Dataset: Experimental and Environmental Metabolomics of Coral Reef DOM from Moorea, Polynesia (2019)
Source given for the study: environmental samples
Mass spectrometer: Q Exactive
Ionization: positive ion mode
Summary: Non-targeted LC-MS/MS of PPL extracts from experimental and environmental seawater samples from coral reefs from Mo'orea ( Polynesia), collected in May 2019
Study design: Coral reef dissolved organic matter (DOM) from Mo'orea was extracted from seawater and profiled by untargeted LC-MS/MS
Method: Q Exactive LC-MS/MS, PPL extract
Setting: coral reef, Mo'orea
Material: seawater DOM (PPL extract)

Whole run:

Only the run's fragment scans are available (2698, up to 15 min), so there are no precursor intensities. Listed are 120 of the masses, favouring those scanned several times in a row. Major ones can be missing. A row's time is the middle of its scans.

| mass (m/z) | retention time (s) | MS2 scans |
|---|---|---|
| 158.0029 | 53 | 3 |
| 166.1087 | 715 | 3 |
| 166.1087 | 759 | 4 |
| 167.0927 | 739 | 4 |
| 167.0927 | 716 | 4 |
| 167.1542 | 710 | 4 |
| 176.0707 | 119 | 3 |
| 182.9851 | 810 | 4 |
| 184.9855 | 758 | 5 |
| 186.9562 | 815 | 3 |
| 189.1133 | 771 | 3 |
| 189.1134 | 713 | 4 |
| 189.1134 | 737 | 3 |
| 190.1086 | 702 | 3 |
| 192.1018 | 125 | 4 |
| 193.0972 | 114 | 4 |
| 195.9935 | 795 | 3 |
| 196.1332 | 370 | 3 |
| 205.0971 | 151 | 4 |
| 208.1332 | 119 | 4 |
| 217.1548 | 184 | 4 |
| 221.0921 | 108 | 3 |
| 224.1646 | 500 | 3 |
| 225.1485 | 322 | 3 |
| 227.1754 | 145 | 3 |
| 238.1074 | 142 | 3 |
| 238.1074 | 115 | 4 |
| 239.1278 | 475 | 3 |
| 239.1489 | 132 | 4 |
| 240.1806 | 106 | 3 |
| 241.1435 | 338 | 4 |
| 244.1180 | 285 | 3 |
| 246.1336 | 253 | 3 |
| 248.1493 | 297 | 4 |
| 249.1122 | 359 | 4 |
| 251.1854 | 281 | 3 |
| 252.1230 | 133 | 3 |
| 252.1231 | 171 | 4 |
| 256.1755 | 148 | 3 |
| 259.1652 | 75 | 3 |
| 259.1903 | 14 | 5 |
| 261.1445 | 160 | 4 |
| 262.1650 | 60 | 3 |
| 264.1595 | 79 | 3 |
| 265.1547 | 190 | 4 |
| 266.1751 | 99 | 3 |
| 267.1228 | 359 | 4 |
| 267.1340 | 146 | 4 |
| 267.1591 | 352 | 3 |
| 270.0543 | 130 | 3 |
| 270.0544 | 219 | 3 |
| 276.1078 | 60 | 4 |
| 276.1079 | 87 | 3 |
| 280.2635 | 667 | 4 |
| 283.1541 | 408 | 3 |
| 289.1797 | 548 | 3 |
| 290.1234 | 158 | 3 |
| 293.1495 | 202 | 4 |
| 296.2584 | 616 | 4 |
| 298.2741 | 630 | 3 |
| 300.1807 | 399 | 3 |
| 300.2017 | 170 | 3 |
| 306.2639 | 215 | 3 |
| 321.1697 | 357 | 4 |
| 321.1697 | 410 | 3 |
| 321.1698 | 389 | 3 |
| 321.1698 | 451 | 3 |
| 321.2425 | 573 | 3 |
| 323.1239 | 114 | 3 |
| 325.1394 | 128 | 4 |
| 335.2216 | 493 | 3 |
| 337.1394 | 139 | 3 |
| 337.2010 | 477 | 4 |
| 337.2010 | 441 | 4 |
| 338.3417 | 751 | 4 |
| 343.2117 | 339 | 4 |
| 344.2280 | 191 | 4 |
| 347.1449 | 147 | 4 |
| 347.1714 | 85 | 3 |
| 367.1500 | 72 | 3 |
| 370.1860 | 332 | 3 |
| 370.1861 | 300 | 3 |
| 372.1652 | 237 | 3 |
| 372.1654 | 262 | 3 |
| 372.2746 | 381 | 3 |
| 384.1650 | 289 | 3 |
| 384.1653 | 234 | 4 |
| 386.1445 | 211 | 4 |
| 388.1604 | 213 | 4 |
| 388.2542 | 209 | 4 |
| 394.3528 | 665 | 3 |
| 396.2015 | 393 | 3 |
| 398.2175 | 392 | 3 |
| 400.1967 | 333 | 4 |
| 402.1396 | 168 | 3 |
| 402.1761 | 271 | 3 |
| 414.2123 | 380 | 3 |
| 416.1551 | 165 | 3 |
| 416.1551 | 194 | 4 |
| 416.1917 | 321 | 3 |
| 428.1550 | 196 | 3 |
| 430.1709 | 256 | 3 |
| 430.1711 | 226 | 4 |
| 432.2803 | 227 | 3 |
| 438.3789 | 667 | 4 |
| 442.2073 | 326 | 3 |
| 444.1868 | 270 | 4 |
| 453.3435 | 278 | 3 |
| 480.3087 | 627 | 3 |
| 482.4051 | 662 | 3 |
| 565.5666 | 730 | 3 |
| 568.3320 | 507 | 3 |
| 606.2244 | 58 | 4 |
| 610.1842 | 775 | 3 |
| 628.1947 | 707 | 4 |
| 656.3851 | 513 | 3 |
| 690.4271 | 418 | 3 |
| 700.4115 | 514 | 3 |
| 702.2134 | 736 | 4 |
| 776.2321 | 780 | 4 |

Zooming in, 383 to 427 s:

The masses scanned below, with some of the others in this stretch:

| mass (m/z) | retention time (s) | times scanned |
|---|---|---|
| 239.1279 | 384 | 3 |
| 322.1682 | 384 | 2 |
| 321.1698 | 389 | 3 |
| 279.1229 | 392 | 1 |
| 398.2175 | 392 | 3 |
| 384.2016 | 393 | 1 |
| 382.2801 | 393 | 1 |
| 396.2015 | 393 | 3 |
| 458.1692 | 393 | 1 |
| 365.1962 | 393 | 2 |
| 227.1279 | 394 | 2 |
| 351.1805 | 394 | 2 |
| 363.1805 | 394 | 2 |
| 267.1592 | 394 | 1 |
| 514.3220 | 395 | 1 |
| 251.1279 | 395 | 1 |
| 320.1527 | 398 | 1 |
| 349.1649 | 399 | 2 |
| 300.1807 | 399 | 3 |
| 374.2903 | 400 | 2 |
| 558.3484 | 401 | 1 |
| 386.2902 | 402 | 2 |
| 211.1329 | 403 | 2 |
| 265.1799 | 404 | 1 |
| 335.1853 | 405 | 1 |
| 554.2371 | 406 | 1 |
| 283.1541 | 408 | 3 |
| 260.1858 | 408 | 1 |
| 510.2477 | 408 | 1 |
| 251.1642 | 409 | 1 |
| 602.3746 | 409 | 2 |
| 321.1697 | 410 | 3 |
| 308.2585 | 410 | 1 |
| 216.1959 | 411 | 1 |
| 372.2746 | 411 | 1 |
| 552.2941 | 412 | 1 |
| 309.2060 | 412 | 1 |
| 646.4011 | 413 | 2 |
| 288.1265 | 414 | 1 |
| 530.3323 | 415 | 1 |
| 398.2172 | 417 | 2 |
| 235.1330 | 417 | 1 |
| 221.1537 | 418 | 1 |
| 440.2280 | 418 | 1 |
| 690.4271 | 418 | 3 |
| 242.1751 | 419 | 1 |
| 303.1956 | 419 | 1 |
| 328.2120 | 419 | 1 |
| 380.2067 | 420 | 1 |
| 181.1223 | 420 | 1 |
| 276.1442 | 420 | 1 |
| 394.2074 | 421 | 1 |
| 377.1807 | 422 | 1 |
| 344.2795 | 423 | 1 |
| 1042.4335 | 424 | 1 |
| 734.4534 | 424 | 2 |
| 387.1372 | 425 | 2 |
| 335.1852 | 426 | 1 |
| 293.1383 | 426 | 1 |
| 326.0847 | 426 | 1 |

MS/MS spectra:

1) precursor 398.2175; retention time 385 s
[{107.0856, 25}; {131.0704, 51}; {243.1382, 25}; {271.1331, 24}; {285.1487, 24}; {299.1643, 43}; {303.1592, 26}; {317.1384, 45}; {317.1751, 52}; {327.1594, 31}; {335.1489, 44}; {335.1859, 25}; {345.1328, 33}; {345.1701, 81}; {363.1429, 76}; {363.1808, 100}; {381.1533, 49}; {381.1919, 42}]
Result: Ion C20H32NO7+, likely [M+NH4]+ of C20H28O7; structure open.
Fragment ions: 107.0856 = C8H11+; 131.0704 = C6H11O3+; 271.1331 = C17H19O3+; 285.1487 = C18H21O3+; 299.1643 = C19H23O3+; 303.1592 = C18H23O4+; 317.1384 = C18H21O5+; 317.1751 = C19H25O4+; 327.1594 = C20H23O4+; 335.1489 = C18H23O6+; 335.1859 = C19H27O5+; 345.1701 = C20H25O5+; 363.1808 = C20H27O6+; 381.1919 = C20H29O7+

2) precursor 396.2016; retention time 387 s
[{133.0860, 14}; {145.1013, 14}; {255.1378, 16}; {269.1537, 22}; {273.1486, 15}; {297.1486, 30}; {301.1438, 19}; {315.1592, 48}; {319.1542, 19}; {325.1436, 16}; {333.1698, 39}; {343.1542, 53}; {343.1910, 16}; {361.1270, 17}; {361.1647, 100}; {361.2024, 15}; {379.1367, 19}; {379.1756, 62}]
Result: Ion C20H30NO7+, likely [M+NH4]+ of C20H26O7; structure open.
Fragment ions: 133.0860 = C6H13O3+; 145.1013 = C11H13+; 255.1378 = C17H19O2+; 269.1537 = C18H21O2+; 273.1486 = C17H21O3+; 297.1486 = C19H21O3+; 301.1438 = C18H21O4+; 315.1592 = C19H23O4+; 319.1542 = C18H23O5+; 325.1436 = C20H21O4+; 333.1698 = C19H25O5+; 343.1542 = C20H23O5+; 361.1647 = C20H25O6+; 379.1756 = C20H27O7+

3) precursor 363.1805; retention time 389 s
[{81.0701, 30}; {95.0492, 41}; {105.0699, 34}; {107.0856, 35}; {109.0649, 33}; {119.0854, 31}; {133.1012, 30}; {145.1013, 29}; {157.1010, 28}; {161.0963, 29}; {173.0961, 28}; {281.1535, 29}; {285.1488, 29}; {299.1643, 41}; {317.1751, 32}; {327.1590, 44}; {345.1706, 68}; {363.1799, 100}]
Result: Ion C20H27O6+, likely [M+H]+ of C20H26O6; structure open.
Fragment ions: 81.0701 = C6H9+; 95.0492 = C6H7O+; 105.0699 = C8H9+; 107.0856 = C8H11+; 109.0649 = C7H9O+; 119.0854 = C9H11+; 133.1012 = C10H13+; 145.1013 = C11H13+; 157.1010 = C12H13+; 161.0963 = C11H13O+; 173.0961 = C12H13O+; 281.1535 = C19H21O2+; 285.1488 = C18H21O3+; 299.1643 = C19H23O3+; 317.1751 = C19H25O4+; 327.1590 = C20H23O4+; 345.1706 = C20H25O5+; 363.1799 = C20H27O6+ (precursor)

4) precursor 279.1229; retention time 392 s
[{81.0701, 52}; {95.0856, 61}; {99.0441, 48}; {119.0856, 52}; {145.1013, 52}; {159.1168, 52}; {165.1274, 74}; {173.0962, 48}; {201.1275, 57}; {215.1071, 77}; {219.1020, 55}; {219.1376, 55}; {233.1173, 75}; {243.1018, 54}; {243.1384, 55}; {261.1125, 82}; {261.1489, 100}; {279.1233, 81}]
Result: Ion formula C15H19O5+; adduct and structure open.
Fragment ions: 81.0701 = C6H9+; 95.0856 = C7H11+; 99.0441 = C5H7O2+; 119.0856 = C9H11+; 145.1013 = C11H13+; 159.1168 = C12H15+; 165.1274 = C11H17O+; 173.0962 = C12H13O+; 201.1275 = C14H17O+; 215.1071 = C14H15O2+; 219.1020 = C13H15O3+; 233.1173 = C14H17O3+; 243.1018 = C15H15O3+; 261.1125 = C15H17O4+; 279.1233 = C15H19O5+ (precursor)

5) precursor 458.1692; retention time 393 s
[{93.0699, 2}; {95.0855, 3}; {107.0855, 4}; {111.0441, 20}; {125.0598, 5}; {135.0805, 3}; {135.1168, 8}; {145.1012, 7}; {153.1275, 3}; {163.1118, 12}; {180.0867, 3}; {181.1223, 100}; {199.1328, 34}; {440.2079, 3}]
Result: Small ions: 163.1118 C11H15O+, 145.1012 C11H13+, 135.1168 C10H15+, 125.0598 C7H9O2+, 111.0441 C6H7O2+. Tentative formulas, best first: C17H32NO11S+ 0.26. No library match.

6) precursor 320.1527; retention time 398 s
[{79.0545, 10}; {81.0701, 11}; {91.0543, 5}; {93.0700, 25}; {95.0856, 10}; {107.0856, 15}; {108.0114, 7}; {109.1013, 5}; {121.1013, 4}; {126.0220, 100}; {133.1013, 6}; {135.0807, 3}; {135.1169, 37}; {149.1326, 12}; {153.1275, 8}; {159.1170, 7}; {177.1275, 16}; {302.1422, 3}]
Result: Ion formula C14H26NO5S+; adduct and structure open.
Fragment ions: 79.0545 = C6H7+; 81.0701 = C6H9+; 91.0543 = C7H7+; 93.0700 = C7H9+; 95.0856 = C7H11+; 107.0856 = C8H11+; 108.0114 = C2H6NO2S+; 109.1013 = C8H13+; 126.0220 = C2H8NO3S+; 133.1013 = C10H13+; 135.1169 = C10H15+; 149.1326 = C11H17+; 153.1275 = C10H17O+; 159.1170 = C12H15+; 177.1275 = C12H17O+

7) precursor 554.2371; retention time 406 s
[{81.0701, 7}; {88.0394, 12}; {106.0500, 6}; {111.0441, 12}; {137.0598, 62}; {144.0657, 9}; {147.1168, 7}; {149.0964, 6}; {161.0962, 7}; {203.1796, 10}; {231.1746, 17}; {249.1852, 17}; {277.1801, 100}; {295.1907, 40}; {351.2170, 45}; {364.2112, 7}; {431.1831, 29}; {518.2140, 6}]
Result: Tentative formulas, best first: C23H41NO12P+ 0.64. If C23H41NO12P+: fragment formulas: 518.2140 C23H37NO10P+, 431.1831 C20H32O8P+, 364.2112 C20H30NO5+, 351.2170 C20H31O5+, 295.1907 C17H27O4+, 277.1801 C17H25O3+, 249.1852 C16H25O2+, 231.1746 C16H23O+, 203.1796 C15H23+, 161.0962 C11H13O+, 149.0964 C10H13O+, 147.1168 C11H15+, 144.0657 C6H10NO3+, 137.0598 C8H9O2+, 111.0441 C6H7O2+, 106.0500 C3H8NO3+, 88.0394 C3H6NO2+, 81.0701 C6H9+. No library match.

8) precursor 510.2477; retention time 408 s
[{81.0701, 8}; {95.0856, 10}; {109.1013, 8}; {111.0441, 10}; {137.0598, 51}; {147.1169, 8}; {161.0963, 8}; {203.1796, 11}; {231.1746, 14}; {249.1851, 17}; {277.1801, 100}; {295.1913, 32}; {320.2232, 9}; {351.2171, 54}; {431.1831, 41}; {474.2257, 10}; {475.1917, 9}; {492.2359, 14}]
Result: Precursor loses 2 H2O to 474.2257. Small ions: 147.1169 C11H15+, 137.0598 C8H9O2+, 111.0441 C6H7O2+, 109.1013 C8H13+, 95.0856 C7H11+, 81.0701 C6H9+. Formula: undetermined. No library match.

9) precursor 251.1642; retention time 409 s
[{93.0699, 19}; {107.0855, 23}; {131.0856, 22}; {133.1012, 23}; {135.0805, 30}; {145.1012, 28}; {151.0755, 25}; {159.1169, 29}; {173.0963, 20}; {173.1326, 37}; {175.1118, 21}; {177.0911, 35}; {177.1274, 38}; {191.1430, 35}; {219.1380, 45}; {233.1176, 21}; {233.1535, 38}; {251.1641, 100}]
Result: Ion C15H23O3+, likely [M+H]+ of C15H22O3; structure open.
Fragment ions: 93.0699 = C7H9+; 107.0855 = C8H11+; 131.0856 = C10H11+; 133.1012 = C10H13+; 135.0805 = C9H11O+; 145.1012 = C11H13+; 151.0755 = C9H11O2+; 159.1169 = C12H15+; 173.0963 = C12H13O+; 173.1326 = C13H17+; 175.1118 = C12H15O+; 177.0911 = C11H13O2+; 177.1274 = C12H17O+; 191.1430 = C13H19O+; 219.1380 = C14H19O2+; 233.1535 = C15H21O2+; 251.1641 = C15H23O3+ (precursor)

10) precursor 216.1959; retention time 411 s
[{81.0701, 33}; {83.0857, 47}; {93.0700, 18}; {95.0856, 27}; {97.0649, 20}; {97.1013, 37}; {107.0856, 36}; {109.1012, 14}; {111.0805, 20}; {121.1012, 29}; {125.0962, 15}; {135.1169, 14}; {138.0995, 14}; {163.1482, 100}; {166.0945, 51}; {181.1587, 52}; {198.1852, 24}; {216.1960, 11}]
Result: Ion C12H26NO2+, likely [M+H]+ of C12H25NO2; structure open.
Ranked candidates for C12H25NO2 [M+H]+: 12-hydroxydodecanamide, NC(=O)CCCCCCCCCCCO 16%; 12-Aminododecanoic acid, NCCCCCCCCCCCC(=O)O 4%; other 80%
Fragment ions: 81.0701 = C6H9+; 83.0857 = C6H11+; 93.0700 = C7H9+; 95.0856 = C7H11+; 97.0649 = C6H9O+; 97.1013 = C7H13+; 107.0856 = C8H11+; 109.1012 = C8H13+; 111.0805 = C7H11O+; 135.1169 = C10H15+; 163.1482 = C12H19+; 181.1587 = C12H21O+; 198.1852 = C12H24NO+; 216.1960 = C12H26NO2+ (precursor)

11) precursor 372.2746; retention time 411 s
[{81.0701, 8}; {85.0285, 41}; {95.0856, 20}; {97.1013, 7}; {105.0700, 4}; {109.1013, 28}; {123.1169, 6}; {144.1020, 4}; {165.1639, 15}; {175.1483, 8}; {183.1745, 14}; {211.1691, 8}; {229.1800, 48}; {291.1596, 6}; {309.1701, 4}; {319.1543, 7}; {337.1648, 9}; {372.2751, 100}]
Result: Fragments are those of a acylcarnitine. Mass fits CAR 13:1;O, C20H37NO5, as [M+H]+.
Fragment ions: 81.0701 = C6H9+; 85.0285 = C4H5O2+; 95.0856 = C7H11+; 97.1013 = C7H13+; 105.0700 = C8H9+; 109.1013 = C8H13+; 123.1169 = C9H15+; 144.1020 = C7H14NO2+; 165.1639 = C12H21+; 175.1483 = C13H19+; 183.1745 = C12H23O+; 211.1691 = C13H23O2+; 229.1800 = C13H25O3+; 372.2751 = C20H38NO5+ (precursor)

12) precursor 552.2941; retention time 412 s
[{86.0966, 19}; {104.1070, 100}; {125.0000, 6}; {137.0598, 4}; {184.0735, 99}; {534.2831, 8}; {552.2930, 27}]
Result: Tentative formulas, best first: C25H47NO10P+ 0.65. Top candidate: [M+H]+ of C25H46NO10P. If C25H47NO10P+: fragments: 534.2831 C25H45NO9P+, 184.0735 C5H15NO4P+, 125.0000 C2H6O4P+, 104.1070 C5H14NO+, 86.0966 C5H12N+. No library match.

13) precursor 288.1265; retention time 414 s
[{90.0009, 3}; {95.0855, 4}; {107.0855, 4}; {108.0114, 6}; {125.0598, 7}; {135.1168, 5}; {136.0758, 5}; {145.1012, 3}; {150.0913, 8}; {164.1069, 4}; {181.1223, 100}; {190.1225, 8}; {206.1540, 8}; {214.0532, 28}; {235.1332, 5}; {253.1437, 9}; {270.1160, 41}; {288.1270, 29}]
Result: Best ion formula, uncertain: C13H22NO4S+.
Fragment ions: 108.0114 = C2H6NO2S+; 125.0598 = C7H9O2+; 135.1168 = C10H15+; 136.0758 = C8H10NO+; 150.0913 = C9H12NO+; 164.1069 = C10H14NO+; 181.1223 = C11H17O2+; 190.1225 = C12H16NO+; 206.1540 = C13H20NO+; 214.0532 = C9H12NO3S+; 270.1160 = C13H20NO3S+; 288.1270 = C13H22NO4S+ (precursor)

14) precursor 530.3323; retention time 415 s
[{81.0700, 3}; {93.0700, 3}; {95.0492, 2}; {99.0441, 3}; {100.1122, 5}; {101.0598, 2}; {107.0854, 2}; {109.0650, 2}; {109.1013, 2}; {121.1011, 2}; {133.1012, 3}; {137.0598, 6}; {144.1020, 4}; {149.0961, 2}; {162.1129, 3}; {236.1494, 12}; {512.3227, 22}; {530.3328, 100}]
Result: Ion C27H48NO9+, likely [M+H]+ of C27H47NO9; structure open. A better scan would help confirm this.
Fragment ions: 81.0700 = C6H9+; 93.0700 = C7H9+; 95.0492 = C6H7O+; 99.0441 = C5H7O2+; 100.1122 = C6H14N+; 101.0598 = C5H9O2+; 107.0854 = C8H11+; 109.0650 = C7H9O+; 109.1013 = C8H13+; 133.1012 = C10H13+; 137.0598 = C8H9O2+; 144.1020 = C7H14NO2+; 149.0961 = C10H13O+; 162.1129 = C7H16NO3+; 236.1494 = C10H22NO5+; 512.3227 = C27H46NO8+; 530.3328 = C27H48NO9+ (precursor)

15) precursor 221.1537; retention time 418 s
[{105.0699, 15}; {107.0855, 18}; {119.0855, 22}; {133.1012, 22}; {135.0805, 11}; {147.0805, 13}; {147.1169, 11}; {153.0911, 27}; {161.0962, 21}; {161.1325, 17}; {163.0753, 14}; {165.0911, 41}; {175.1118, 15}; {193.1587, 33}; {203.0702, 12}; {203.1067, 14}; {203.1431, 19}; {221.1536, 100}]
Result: Ion C14H21O2+, likely [M+H]+ of C14H20O2; structure open.
Fragment ions: 105.0699 = C8H9+; 107.0855 = C8H11+; 119.0855 = C9H11+; 133.1012 = C10H13+; 135.0805 = C9H11O+; 147.0805 = C10H11O+; 147.1169 = C11H15+; 153.0911 = C9H13O2+; 161.0962 = C11H13O+; 161.1325 = C12H17+; 163.0753 = C10H11O2+; 165.0911 = C10H13O2+; 175.1118 = C12H15O+; 193.1587 = C13H21O+; 203.1431 = C14H19O+; 221.1536 = C14H21O2+ (precursor)

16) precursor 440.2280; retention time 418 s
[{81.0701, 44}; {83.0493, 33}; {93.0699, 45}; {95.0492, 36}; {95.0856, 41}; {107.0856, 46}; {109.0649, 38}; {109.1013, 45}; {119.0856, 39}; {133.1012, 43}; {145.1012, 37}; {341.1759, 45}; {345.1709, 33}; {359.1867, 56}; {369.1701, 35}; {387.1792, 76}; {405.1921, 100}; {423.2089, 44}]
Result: Ion formula C22H34NO8+; adduct and structure open.
Fragment ions: 81.0701 = C6H9+; 83.0493 = C5H7O+; 93.0699 = C7H9+; 95.0492 = C6H7O+; 95.0856 = C7H11+; 107.0856 = C8H11+; 109.0649 = C7H9O+; 109.1013 = C8H13+; 119.0856 = C9H11+; 133.1012 = C10H13+; 145.1012 = C11H13+; 341.1759 = C21H25O4+; 345.1709 = C20H25O5+; 369.1701 = C22H25O5+; 387.1792 = C22H27O6+; 405.1921 = C22H29O7+

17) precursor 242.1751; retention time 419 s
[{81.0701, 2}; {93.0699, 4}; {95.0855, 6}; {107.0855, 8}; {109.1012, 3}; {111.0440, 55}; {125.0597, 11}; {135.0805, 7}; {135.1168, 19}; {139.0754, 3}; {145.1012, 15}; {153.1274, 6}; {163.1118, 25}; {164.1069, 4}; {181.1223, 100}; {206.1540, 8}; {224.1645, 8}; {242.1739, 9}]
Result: Ion formula C13H24NO3+; adduct and structure open.
Fragment ions: 93.0699 = C7H9+; 95.0855 = C7H11+; 107.0855 = C8H11+; 111.0440 = C6H7O2+; 125.0597 = C7H9O2+; 135.1168 = C10H15+; 145.1012 = C11H13+; 153.1274 = C10H17O+; 163.1118 = C11H15O+; 164.1069 = C10H14NO+; 181.1223 = C11H17O2+; 206.1540 = C13H20NO+; 224.1645 = C13H22NO2+; 242.1739 = C13H24NO3+ (precursor)

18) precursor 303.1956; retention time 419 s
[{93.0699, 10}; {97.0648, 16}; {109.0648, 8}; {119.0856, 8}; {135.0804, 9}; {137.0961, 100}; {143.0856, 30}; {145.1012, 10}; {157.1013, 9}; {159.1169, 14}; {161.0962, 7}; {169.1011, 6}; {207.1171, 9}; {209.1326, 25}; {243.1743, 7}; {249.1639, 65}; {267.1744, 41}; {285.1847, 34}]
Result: Ion formula C19H27O3+; adduct and structure open.
Fragment ions: 93.0699 = C7H9+; 97.0648 = C6H9O+; 109.0648 = C7H9O+; 119.0856 = C9H11+; 135.0804 = C9H11O+; 137.0961 = C9H13O+; 143.0856 = C11H11+; 145.1012 = C11H13+; 157.1013 = C12H13+; 159.1169 = C12H15+; 161.0962 = C11H13O+; 169.1011 = C13H13+; 207.1171 = C16H15+; 209.1326 = C16H17+; 243.1743 = C17H23O+; 249.1639 = C19H21+; 267.1744 = C19H23O+; 285.1847 = C19H25O2+

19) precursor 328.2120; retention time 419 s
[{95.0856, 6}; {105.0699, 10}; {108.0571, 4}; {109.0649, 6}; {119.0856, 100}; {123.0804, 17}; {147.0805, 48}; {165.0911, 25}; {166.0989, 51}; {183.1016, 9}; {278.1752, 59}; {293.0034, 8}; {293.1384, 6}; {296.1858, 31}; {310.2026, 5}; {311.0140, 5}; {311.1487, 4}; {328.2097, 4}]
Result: Best ion formula, uncertain: C17H30NO5+.
Fragment ions: 95.0856 = C7H11+; 105.0699 = C8H9+; 109.0649 = C7H9O+; 119.0856 = C9H11+; 123.0804 = C8H11O+; 147.0805 = C10H11O+; 165.0911 = C10H13O2+; 166.0989 = C10H14O2+•; 183.1016 = C10H15O3+; 278.1752 = C16H24NO3+; 296.1858 = C16H26NO4+; 328.2097 = C17H30NO5+ (precursor)

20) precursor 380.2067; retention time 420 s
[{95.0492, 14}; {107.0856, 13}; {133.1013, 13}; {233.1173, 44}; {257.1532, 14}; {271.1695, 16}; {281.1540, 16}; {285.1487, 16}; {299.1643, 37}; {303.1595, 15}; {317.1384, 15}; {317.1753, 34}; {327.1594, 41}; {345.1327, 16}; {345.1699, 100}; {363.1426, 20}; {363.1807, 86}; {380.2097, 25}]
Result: Ion C20H30NO6+, likely [M+NH4]+ of C20H26O6; structure open.
Fragment ions: 95.0492 = C6H7O+; 107.0856 = C8H11+; 133.1013 = C10H13+; 233.1173 = C14H17O3+; 257.1532 = C17H21O2+; 271.1695 = C18H23O2+; 281.1540 = C19H21O2+; 285.1487 = C18H21O3+; 299.1643 = C19H23O3+; 303.1595 = C18H23O4+; 317.1384 = C18H21O5+; 317.1753 = C19H25O4+; 327.1594 = C20H23O4+; 345.1699 = C20H25O5+; 363.1807 = C20H27O6+; 380.2097 = C20H30NO6+ (precursor)

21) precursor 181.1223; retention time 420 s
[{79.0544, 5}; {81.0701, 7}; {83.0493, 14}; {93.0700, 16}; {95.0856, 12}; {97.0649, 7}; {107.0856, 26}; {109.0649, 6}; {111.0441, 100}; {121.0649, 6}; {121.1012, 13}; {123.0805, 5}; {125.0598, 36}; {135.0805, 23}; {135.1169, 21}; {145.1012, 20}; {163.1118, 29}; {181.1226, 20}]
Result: Ion formula C11H17O2+; adduct and structure open.
Fragment ions: 79.0544 = C6H7+; 81.0701 = C6H9+; 83.0493 = C5H7O+; 93.0700 = C7H9+; 95.0856 = C7H11+; 97.0649 = C6H9O+; 107.0856 = C8H11+; 109.0649 = C7H9O+; 111.0441 = C6H7O2+; 121.0649 = C8H9O+; 123.0805 = C8H11O+; 125.0598 = C7H9O2+; 135.0805 = C9H11O+; 135.1169 = C10H15+; 145.1012 = C11H13+; 163.1118 = C11H15O+; 181.1226 = C11H17O2+ (precursor)

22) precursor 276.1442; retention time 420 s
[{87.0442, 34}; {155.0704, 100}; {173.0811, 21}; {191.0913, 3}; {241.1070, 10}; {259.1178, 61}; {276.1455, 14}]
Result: Ion formula C12H22NO6+; adduct and structure open.
Fragment ions: 87.0442 = C4H7O2+; 155.0704 = C8H11O3+; 173.0811 = C8H13O4+; 241.1070 = C12H17O5+; 259.1178 = C12H19O6+; 276.1455 = C12H22NO6+ (precursor)

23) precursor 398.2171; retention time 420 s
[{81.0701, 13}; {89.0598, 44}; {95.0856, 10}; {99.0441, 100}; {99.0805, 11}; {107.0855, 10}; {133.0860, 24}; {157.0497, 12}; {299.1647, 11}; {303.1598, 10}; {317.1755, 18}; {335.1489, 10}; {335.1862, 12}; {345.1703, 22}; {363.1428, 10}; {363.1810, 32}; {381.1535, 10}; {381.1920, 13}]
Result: Ion C20H32NO7+, likely [M+NH4]+ of C20H28O7; structure open.
Fragment ions: 81.0701 = C6H9+; 89.0598 = C4H9O2+; 95.0856 = C7H11+; 99.0441 = C5H7O2+; 99.0805 = C6H11O+; 107.0855 = C8H11+; 133.0860 = C6H13O3+; 157.0497 = C7H9O4+; 299.1647 = C19H23O3+; 303.1598 = C18H23O4+; 317.1755 = C19H25O4+; 335.1489 = C18H23O6+; 335.1862 = C19H27O5+; 345.1703 = C20H25O5+; 363.1810 = C20H27O6+; 381.1920 = C20H29O7+

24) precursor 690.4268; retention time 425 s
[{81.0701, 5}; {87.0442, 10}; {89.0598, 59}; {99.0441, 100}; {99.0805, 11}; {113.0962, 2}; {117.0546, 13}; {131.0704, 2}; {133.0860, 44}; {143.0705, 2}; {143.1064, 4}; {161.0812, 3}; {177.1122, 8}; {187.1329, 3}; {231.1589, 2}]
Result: Ion C31H64NO15+, likely [M+NH4]+ of C31H60O15; structure open.
Ranked candidates for C31H60O15 [M+NH4]+: C#CCOCCOCCOCCOCCOCCOCCOCCOCCOCCOCCOCCOCCOCCOCCO 19%; C=CC(=O)OCCOCCOCCOCCOCCOCCOCCOCCOCCOCCOCCOCCOCCOCC 6%; other 75%
Fragment ions: 81.0701 = C6H9+; 87.0442 = C4H7O2+; 89.0598 = C4H9O2+; 99.0441 = C5H7O2+; 99.0805 = C6H11O+; 117.0546 = C5H9O3+; 133.0860 = C6H13O3+; 177.1122 = C8H17O4+

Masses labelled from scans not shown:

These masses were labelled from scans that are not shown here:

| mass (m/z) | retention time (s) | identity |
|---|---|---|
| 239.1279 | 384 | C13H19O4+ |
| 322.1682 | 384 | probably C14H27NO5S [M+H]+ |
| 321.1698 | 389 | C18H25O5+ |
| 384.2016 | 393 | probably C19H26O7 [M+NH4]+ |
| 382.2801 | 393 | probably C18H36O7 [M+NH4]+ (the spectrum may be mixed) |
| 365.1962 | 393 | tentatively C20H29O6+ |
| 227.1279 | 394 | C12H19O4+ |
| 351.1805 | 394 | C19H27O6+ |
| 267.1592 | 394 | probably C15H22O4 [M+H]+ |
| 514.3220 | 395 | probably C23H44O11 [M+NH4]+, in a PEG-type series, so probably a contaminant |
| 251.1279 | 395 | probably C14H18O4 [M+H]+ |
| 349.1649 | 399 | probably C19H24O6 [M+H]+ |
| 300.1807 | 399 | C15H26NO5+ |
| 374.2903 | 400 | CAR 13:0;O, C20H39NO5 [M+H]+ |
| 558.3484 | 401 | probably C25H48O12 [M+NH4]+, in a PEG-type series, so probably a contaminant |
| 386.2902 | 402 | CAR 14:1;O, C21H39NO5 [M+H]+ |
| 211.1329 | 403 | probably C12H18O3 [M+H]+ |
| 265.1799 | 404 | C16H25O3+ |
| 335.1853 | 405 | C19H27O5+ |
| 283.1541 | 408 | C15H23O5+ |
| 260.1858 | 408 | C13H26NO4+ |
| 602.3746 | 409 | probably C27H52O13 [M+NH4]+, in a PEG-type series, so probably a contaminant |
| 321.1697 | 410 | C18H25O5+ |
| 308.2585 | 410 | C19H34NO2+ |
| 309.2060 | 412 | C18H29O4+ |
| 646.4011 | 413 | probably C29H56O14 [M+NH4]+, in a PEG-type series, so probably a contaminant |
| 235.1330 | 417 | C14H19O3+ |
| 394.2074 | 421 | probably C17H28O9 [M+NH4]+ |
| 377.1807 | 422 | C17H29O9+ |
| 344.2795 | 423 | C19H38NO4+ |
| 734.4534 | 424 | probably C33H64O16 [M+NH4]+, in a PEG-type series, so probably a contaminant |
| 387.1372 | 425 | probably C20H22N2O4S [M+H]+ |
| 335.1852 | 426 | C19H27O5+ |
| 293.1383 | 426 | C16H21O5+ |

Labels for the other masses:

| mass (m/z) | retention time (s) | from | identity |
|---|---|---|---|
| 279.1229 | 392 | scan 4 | C15H19O5+ |
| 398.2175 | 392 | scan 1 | probably C20H28O7 [M+NH4]+ |
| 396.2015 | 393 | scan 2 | probably C20H26O7 [M+NH4]+ |
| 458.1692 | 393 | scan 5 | unassigned |
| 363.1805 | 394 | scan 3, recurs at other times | probably C20H26O6 [M+H]+ (perhaps background, or a peak's tail) |
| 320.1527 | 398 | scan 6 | C14H26NO5S+ |
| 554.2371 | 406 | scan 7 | unassigned |
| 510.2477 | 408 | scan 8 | unassigned |
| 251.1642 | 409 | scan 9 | probably C15H22O3 [M+H]+ |
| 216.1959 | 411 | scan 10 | probably C12H25NO2 [M+H]+ |
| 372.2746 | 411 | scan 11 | CAR 13:1;O, C20H37NO5 [M+H]+ |
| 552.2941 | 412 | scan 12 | unassigned |
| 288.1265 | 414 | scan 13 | tentatively C13H22NO4S+ |
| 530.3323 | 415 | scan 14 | probably C27H47NO9 [M+H]+ |
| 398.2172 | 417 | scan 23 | probably C20H28O7 [M+NH4]+ |
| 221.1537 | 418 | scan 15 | probably C14H20O2 [M+H]+ |
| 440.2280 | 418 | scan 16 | C22H34NO8+ |
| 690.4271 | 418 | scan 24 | probably C31H60O15 [M+NH4]+, in a PEG-type series, so probably a contaminant |
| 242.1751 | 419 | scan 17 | C13H24NO3+ |
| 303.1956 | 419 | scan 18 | C19H27O3+ |
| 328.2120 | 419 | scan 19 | tentatively C17H30NO5+ |
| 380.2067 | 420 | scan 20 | probably C20H26O6 [M+NH4]+ |
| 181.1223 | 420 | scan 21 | C11H17O2+ |
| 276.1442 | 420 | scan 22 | C12H22NO6+ |
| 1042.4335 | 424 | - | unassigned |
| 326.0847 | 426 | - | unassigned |